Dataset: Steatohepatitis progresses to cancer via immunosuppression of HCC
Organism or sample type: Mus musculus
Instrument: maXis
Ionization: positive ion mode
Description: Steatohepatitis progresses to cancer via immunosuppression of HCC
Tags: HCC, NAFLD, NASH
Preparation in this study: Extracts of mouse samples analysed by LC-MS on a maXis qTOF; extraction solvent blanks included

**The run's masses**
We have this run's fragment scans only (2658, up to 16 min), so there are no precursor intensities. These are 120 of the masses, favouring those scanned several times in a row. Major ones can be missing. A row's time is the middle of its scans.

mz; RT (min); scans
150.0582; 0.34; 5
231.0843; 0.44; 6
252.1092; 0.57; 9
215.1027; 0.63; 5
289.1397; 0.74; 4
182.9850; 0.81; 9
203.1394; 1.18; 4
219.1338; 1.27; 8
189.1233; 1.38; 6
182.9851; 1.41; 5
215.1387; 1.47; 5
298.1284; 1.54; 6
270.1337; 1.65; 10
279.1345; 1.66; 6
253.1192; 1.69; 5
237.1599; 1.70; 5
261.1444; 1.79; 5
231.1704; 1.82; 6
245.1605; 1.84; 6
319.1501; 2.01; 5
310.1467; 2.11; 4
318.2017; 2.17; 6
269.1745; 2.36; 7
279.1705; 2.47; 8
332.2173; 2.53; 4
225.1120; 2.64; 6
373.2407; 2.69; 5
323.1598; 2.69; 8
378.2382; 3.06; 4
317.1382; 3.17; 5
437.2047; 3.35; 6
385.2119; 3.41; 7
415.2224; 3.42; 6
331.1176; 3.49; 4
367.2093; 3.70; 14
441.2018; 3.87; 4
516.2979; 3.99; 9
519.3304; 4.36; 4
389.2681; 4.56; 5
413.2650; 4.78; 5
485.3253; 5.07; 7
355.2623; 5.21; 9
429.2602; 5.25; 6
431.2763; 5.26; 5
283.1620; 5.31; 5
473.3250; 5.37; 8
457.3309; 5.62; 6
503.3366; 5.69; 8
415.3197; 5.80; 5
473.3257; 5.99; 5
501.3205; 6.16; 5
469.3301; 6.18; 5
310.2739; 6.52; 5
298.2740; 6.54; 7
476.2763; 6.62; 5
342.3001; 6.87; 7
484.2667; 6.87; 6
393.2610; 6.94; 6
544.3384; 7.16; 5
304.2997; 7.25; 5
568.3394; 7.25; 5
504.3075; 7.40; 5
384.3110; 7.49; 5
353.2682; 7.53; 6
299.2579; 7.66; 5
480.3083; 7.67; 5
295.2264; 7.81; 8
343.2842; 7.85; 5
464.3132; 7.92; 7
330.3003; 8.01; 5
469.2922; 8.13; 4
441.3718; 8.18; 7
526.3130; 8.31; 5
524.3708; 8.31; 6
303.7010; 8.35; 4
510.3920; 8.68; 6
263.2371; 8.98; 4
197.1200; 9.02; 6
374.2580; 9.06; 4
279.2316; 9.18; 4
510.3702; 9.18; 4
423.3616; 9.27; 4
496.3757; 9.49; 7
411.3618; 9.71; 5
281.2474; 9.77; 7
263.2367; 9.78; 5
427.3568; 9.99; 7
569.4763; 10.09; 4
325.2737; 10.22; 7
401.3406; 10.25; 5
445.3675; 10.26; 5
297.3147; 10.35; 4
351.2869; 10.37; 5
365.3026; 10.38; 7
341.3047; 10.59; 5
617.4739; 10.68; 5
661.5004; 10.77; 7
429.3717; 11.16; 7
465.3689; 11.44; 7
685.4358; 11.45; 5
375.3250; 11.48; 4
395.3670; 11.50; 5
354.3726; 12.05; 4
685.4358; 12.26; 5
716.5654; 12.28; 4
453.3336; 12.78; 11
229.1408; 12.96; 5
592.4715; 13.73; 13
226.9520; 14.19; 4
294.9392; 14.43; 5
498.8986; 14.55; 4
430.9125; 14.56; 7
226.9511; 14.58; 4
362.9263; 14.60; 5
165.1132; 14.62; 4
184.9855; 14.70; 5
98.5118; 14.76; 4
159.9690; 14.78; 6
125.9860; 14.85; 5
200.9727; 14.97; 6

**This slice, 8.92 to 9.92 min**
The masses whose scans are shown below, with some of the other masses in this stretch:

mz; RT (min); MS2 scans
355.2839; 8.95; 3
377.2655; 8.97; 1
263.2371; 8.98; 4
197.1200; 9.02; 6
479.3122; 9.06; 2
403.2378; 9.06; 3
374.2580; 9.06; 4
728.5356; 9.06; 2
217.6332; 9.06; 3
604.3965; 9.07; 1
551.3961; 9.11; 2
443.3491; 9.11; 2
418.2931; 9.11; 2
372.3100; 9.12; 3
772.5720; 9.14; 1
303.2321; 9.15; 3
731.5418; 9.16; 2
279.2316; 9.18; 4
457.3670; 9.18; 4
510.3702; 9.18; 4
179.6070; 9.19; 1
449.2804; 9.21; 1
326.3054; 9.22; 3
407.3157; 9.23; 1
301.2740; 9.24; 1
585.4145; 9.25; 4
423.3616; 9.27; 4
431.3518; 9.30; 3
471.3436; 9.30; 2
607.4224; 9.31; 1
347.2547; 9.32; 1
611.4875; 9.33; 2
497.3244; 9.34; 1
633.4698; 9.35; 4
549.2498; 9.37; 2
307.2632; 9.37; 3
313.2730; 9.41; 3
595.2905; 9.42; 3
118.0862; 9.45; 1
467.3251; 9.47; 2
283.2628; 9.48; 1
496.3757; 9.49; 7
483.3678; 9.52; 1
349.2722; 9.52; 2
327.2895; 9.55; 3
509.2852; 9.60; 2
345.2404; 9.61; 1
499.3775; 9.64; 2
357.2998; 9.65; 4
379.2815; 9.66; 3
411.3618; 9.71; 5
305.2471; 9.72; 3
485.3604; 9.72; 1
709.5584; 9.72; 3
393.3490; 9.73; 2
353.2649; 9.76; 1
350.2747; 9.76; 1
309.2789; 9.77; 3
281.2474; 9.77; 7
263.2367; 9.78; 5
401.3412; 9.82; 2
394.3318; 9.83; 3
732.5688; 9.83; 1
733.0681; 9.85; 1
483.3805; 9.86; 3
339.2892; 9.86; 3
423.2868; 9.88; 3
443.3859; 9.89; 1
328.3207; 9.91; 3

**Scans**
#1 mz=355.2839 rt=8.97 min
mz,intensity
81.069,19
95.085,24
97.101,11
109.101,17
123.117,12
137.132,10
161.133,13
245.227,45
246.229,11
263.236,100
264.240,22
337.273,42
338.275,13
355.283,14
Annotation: MG 18:2, C21H38O4, [M+H]+ (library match). The chain is known only by its carbons and double bonds. Belongs to monoacylglycerol.
Peaks:
81.069: C6H9+
95.085: C7H11+
97.101: C7H13+
109.101: C8H13+
123.117: C9H15+
137.132: C10H17+
161.133: C12H17+
245.227: C18H29+
263.236: C18H31O+ loss of C3H8O3
337.273: C21H37O3+ loss of H2O
355.283: C21H39O4+ (precursor)

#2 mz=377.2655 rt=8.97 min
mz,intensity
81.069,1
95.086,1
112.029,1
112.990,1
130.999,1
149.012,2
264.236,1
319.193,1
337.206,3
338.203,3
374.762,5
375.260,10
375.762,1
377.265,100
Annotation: Elutes with scan 1, and the two masses fit one molecule, C21H38O4, as [M+H]+ there and [M+Na]+ here. That would make the ion C21H38NaO4+.

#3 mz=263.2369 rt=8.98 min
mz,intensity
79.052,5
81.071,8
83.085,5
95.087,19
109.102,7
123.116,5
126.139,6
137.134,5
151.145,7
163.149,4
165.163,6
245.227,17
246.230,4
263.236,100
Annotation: Ion formula C18H31O+; adduct and structure open. A better scan would help confirm this.

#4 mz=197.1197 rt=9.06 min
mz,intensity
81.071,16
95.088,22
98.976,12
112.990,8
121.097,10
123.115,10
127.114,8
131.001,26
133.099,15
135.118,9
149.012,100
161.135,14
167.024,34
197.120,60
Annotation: By mass alone: 121.097 C4H13N2O2+.

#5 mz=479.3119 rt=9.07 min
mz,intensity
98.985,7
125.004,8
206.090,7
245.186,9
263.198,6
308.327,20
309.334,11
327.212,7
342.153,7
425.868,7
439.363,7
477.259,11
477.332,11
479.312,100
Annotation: No annotation.

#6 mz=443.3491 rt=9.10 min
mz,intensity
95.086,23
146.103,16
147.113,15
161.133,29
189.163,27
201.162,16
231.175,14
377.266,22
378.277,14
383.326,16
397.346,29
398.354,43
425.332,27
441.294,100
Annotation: By mass alone: 161.133 C12H17+, 147.113 C6H15N2O2+, 95.086 C7H11+.

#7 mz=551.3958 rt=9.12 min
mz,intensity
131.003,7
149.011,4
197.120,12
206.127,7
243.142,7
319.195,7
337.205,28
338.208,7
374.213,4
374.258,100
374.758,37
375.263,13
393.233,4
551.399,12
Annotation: Best ion formula, uncertain: C31H56N2O4P+. This ion alone may not settle the call. (p = 0.57).
Peaks:
149.011: C3H6N2O3P+
551.399: C31H56N2O4P+ (precursor)

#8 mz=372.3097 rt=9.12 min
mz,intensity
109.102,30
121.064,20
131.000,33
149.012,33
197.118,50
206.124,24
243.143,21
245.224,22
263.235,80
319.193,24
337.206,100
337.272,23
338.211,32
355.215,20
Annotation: Best ion formula, uncertain: C21H42NO4+. A better scan would help confirm this.

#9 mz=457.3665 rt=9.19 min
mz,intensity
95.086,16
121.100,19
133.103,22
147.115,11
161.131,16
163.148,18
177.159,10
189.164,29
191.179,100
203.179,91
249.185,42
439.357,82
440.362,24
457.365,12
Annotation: [M+H]+ of C30H48O3; a weak lead is Oleanolic acid, CC1(C)CCC2(C(=O)O)CCC3(C)C(=CCC4C5(C)CCC(O)C(C)(C)C5CCC43C)C2C1 or something close to it. (p = 0.66). Likely class: Prenol lipids.
Chance of each structure for C30H48O3 [M+H]+:
Oleanolic acid, CC1(C)CCC2(C(=O)O)CCC3(C)C(=CCC4C5(C)CCC(O)C(C)(C)C5CCC43C)C2C1: 20%
Ursolic acid, CC1CCC2(C(=O)O)CCC3(C)C(=CCC4C5(C)CCC(O)C(C)(C)C5CCC43C)C2C1C: 12%
Katonic acid, CC1(C(=O)O)CCC2(C)CCC3(C)C(=CCC4C5(C)CCC(O)C(C)(C)C5CCC43C)C2C1: 7%
Ursolic acid (Malol), CC1CC(C(=O)O)C2CCC3(C)C(=CCC4C5(C)CCC(O)C(C)(C)C5CCC43C)C2C1C: 5%
Oleanolic Acid (Caryophyllin), CC1(C)CC(C(=O)O)C2CCC3(C)C(=CCC4C5(C)CCC(O)C(C)(C)C5CCC43C)C2C1: 5%
other: 51%
Peaks:
95.086: C7H11+
121.100: C9H13+
163.148: C12H19+
189.164: C14H21+
191.179: C14H23+
203.179: C15H23+
249.185: C16H25O2+
439.357: C30H47O2+ loss of H2O
457.365: C30H49O3+ (precursor)

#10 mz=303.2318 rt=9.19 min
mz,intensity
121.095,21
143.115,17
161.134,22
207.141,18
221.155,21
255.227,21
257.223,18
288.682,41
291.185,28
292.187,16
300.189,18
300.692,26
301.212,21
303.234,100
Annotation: No confident match or formula.

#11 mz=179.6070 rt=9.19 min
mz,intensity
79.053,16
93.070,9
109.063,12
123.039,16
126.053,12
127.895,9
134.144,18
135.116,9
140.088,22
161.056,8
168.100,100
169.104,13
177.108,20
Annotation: Unassigned.

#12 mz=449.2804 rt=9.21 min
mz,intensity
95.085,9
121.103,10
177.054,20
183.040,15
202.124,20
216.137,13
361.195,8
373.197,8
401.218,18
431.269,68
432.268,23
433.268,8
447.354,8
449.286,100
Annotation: Mass differences fit H2O to 431.269. By mass alone: 95.085 C7H11+.

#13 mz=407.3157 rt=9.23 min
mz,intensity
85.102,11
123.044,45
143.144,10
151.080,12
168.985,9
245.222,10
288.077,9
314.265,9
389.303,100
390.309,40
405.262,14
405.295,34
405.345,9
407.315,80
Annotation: Best ion formula, uncertain: C25H43O4+. (p = 0.88).
Peaks:
85.102: C6H13+
123.044: C7H7O2+
389.303: C25H41O3+ loss of H2O
407.315: C25H43O4+ (precursor)

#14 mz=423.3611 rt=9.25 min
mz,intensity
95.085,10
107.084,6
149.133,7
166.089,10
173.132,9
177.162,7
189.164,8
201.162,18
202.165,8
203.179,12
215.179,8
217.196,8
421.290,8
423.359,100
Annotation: By mass alone: 173.132 C13H17+, 149.133 C11H17+, 95.085 C7H11+.

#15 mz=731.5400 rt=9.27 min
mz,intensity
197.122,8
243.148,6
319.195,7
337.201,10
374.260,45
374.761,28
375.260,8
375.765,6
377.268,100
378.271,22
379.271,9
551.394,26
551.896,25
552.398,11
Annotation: Best ion formula, uncertain: C42H76NaO8+. A better scan would help confirm this. (p = 0.80).
Peaks:
337.201: C19H29O5+
374.260: C27H34O+•

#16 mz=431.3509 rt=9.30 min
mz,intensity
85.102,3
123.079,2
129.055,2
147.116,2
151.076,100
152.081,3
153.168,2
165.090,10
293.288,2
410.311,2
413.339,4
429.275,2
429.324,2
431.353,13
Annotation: Likely formula C28H46O3 ([M+H]+, ion C28H47O3+). (p = 0.79). Likely class: Prenol lipids. A better scan would help confirm this.
Chance of each structure for C28H46O3 [M+H]+:
Cc1c(O)cc2c(c1C)OC(C)(C(=O)CCC(C)CCCC(C)CCCC(C)C)CC2 (in silico): 7%
Cc1c(O)cc2c(c1C)OC(C)(CCCC(C)CCCC(C)CCCC(C)C)CC2=O: 4%
other: 89%
Peaks:
151.076: C9H11O2+
431.353: C28H47O3+ (precursor)

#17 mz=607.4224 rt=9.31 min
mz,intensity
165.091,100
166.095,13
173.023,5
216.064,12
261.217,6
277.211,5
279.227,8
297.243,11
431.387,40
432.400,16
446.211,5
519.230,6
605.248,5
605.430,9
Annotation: Best ion formula, uncertain: C35H59O8+. A better scan would help confirm this. (p = 0.80).
Peaks:
165.091: C10H13O2+
216.064: C9H12O6+•
297.243: C18H33O3+
431.387: C29H51O2+

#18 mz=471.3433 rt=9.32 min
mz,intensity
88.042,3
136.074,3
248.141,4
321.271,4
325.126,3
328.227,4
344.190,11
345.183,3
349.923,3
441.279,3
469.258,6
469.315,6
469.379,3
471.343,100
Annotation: No annotation.

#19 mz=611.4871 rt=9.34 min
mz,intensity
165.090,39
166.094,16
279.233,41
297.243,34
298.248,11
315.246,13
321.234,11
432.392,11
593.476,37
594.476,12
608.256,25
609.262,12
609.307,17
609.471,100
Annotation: Best ion formula, uncertain: C36H67O7+. A better scan would help confirm this.

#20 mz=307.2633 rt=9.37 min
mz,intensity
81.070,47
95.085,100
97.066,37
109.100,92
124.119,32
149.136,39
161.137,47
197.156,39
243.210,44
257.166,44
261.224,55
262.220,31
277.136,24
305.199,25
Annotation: By mass alone: 81.070 C6H9+.

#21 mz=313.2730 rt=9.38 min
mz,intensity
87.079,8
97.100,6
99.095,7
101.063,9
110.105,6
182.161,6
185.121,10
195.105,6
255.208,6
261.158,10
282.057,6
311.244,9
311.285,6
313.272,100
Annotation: Best ion formula, uncertain: C19H37O3+. A better scan would help confirm this.

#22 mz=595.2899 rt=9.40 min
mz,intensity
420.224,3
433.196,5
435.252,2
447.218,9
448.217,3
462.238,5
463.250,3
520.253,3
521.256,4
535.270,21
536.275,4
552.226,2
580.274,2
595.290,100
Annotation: Best ion formula, uncertain: C35H39N4O5+. (p = 0.56).
Peaks:
435.252: C28H35O4+
462.238: C27H32N3O4+
463.250: C30H31N4O+
521.256: C32H33N4O3+ loss of C3H6O2
535.270: C33H35N4O3+ loss of C2H4O2
595.290: C35H39N4O5+ (precursor)

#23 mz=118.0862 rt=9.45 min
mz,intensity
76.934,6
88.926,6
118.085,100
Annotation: Ion formula C5H12NO2+; adduct and structure open. A better scan would help confirm this.

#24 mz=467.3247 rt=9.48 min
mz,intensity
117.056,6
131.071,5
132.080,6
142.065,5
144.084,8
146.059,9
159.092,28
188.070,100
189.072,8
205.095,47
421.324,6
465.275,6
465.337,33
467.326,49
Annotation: A weak lead: FA 18:2 amide of tryptophan, C29H42N2O3, [M+H]+. (p = 0.63).
Peaks:
132.080: C9H10N+
142.065: C10H8N+
159.092: C10H11N2+
188.070: C11H10NO2+
467.326: C29H43N2O3+ (precursor)

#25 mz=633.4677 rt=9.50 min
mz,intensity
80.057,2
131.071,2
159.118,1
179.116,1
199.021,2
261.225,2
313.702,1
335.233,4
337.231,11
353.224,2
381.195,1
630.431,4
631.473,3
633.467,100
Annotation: Best ion formula, uncertain: C36H66NaO7+. A better scan would help confirm this.

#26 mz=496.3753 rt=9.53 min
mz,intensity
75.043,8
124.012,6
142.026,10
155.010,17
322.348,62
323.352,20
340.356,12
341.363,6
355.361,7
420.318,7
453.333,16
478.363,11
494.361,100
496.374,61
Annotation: Ion formula C25H55NO6P+; adduct and structure open.

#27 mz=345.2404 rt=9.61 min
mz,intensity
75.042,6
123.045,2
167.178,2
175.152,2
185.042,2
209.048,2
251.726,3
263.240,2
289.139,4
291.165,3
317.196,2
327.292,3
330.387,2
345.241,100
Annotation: Ion formula C20H34NaO3+; adduct and structure open. This ion alone may not settle the call.

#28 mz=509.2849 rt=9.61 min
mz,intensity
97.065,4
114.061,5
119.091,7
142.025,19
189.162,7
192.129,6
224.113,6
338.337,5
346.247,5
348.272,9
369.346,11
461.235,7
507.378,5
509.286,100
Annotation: Best ion formula, uncertain: C29H42NaO6+. A better scan would help confirm this.

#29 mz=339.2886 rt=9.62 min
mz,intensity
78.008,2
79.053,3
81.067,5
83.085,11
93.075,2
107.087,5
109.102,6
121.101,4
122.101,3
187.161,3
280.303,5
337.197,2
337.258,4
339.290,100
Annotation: Ion formula C21H39O3+; adduct and structure open.

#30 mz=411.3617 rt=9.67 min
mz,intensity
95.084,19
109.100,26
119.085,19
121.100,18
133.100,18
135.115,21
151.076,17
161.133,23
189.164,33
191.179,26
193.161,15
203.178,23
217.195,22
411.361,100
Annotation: Ion formula C29H47O+; adduct and structure open. A better scan would help confirm this.

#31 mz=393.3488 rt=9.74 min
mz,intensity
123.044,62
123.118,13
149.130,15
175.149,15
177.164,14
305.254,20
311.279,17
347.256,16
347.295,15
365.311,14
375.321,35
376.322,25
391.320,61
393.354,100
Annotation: Mass differences fit NH3 to 376.322.

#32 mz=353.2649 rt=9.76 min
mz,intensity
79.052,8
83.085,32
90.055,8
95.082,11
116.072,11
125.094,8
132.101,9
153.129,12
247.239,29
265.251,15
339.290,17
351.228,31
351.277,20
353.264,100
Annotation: Best ion formula, uncertain: C19H38NaO4+. This ion alone may not settle the call.

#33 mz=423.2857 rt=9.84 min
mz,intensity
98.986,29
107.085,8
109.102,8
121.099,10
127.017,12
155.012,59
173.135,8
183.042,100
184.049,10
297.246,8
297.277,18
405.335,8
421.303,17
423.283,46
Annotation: Best ion formula, uncertain: C21H44O6P+. A better scan would help confirm this.

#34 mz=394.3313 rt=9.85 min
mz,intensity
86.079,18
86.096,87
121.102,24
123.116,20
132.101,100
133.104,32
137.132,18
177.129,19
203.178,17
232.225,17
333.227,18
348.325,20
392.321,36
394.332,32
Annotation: Ion formula C24H44NO3+; adduct and structure open.

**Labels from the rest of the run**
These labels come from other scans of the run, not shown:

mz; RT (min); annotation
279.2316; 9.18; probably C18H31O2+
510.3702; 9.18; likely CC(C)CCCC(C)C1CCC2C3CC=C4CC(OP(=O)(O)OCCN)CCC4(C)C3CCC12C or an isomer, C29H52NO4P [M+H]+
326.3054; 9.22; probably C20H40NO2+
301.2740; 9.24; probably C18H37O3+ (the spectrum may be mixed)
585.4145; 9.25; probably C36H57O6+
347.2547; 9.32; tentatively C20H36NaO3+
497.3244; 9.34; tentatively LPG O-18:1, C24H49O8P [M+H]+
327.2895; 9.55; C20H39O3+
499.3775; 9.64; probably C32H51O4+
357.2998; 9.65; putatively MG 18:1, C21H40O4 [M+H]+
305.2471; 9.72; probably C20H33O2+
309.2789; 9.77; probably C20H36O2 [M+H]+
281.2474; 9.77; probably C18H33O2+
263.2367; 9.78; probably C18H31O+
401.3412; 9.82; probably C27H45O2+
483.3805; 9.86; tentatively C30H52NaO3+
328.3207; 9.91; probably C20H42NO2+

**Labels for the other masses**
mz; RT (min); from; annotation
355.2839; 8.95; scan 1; putatively MG 18:2, C21H38O4 [M+H]+
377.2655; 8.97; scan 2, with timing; probably [M+Na]+ of the molecule that gives 355.2839 (putatively MG 18:2)
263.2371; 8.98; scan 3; probably C18H31O+
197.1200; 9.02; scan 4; not assigned
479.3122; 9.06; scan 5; not assigned
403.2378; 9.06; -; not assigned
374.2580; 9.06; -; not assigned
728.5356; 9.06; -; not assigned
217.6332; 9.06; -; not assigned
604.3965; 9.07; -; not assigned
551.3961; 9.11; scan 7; tentatively C31H56N2O4P+
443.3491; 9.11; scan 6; not assigned
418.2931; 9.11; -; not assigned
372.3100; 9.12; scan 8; tentatively C21H42NO4+
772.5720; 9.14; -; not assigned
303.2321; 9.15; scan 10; not assigned
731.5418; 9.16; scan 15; tentatively C42H76NaO8+
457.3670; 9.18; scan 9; tentatively Oleanolic acid or an isomer, C30H48O3 [M+H]+
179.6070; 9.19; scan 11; not assigned
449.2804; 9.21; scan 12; not assigned
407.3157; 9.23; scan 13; tentatively C25H43O4+
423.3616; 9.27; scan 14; not assigned
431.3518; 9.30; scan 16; probably C28H46O3 [M+H]+
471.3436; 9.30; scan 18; not assigned
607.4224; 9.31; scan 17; tentatively C35H59O8+
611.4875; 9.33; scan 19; tentatively C36H67O7+
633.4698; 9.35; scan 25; tentatively C36H66NaO7+
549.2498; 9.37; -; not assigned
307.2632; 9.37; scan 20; not assigned
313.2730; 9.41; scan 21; tentatively C19H37O3+
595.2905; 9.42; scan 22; tentatively C35H39N4O5+
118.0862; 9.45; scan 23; probably C5H12NO2+
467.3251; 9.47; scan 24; tentatively FA 18:2 amide of tryptophan, C29H42N2O3 [M+H]+
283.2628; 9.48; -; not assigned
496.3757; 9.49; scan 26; probably C25H55NO6P+
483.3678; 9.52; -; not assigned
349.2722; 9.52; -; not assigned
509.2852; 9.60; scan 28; tentatively C29H42NaO6+
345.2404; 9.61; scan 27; probably C20H34NaO3+
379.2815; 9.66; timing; probably [M+Na]+ of the molecule that gives 357.2998 (putatively MG 18:1)
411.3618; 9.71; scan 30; probably C29H47O+
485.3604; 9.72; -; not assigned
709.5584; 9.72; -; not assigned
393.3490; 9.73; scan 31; not assigned
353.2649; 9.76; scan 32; tentatively C19H38NaO4+
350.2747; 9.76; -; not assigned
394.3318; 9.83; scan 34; probably C24H44NO3+
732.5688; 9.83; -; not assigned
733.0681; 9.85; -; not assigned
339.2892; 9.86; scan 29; probably C21H39O3+
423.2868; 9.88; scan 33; tentatively C21H44O6P+
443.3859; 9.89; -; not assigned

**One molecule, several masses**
- At 8.95 min, 2 masses probably come from one molecule, putatively MG 18:2 (C21H38O4): 355.2839 [M+H]+ and 377.2655 [M+Na]+.
- At 9.65 min, 2 masses probably come from one molecule, putatively MG 18:1 (C21H40O4): 357.2998 [M+H]+ and 379.2815 [M+Na]+.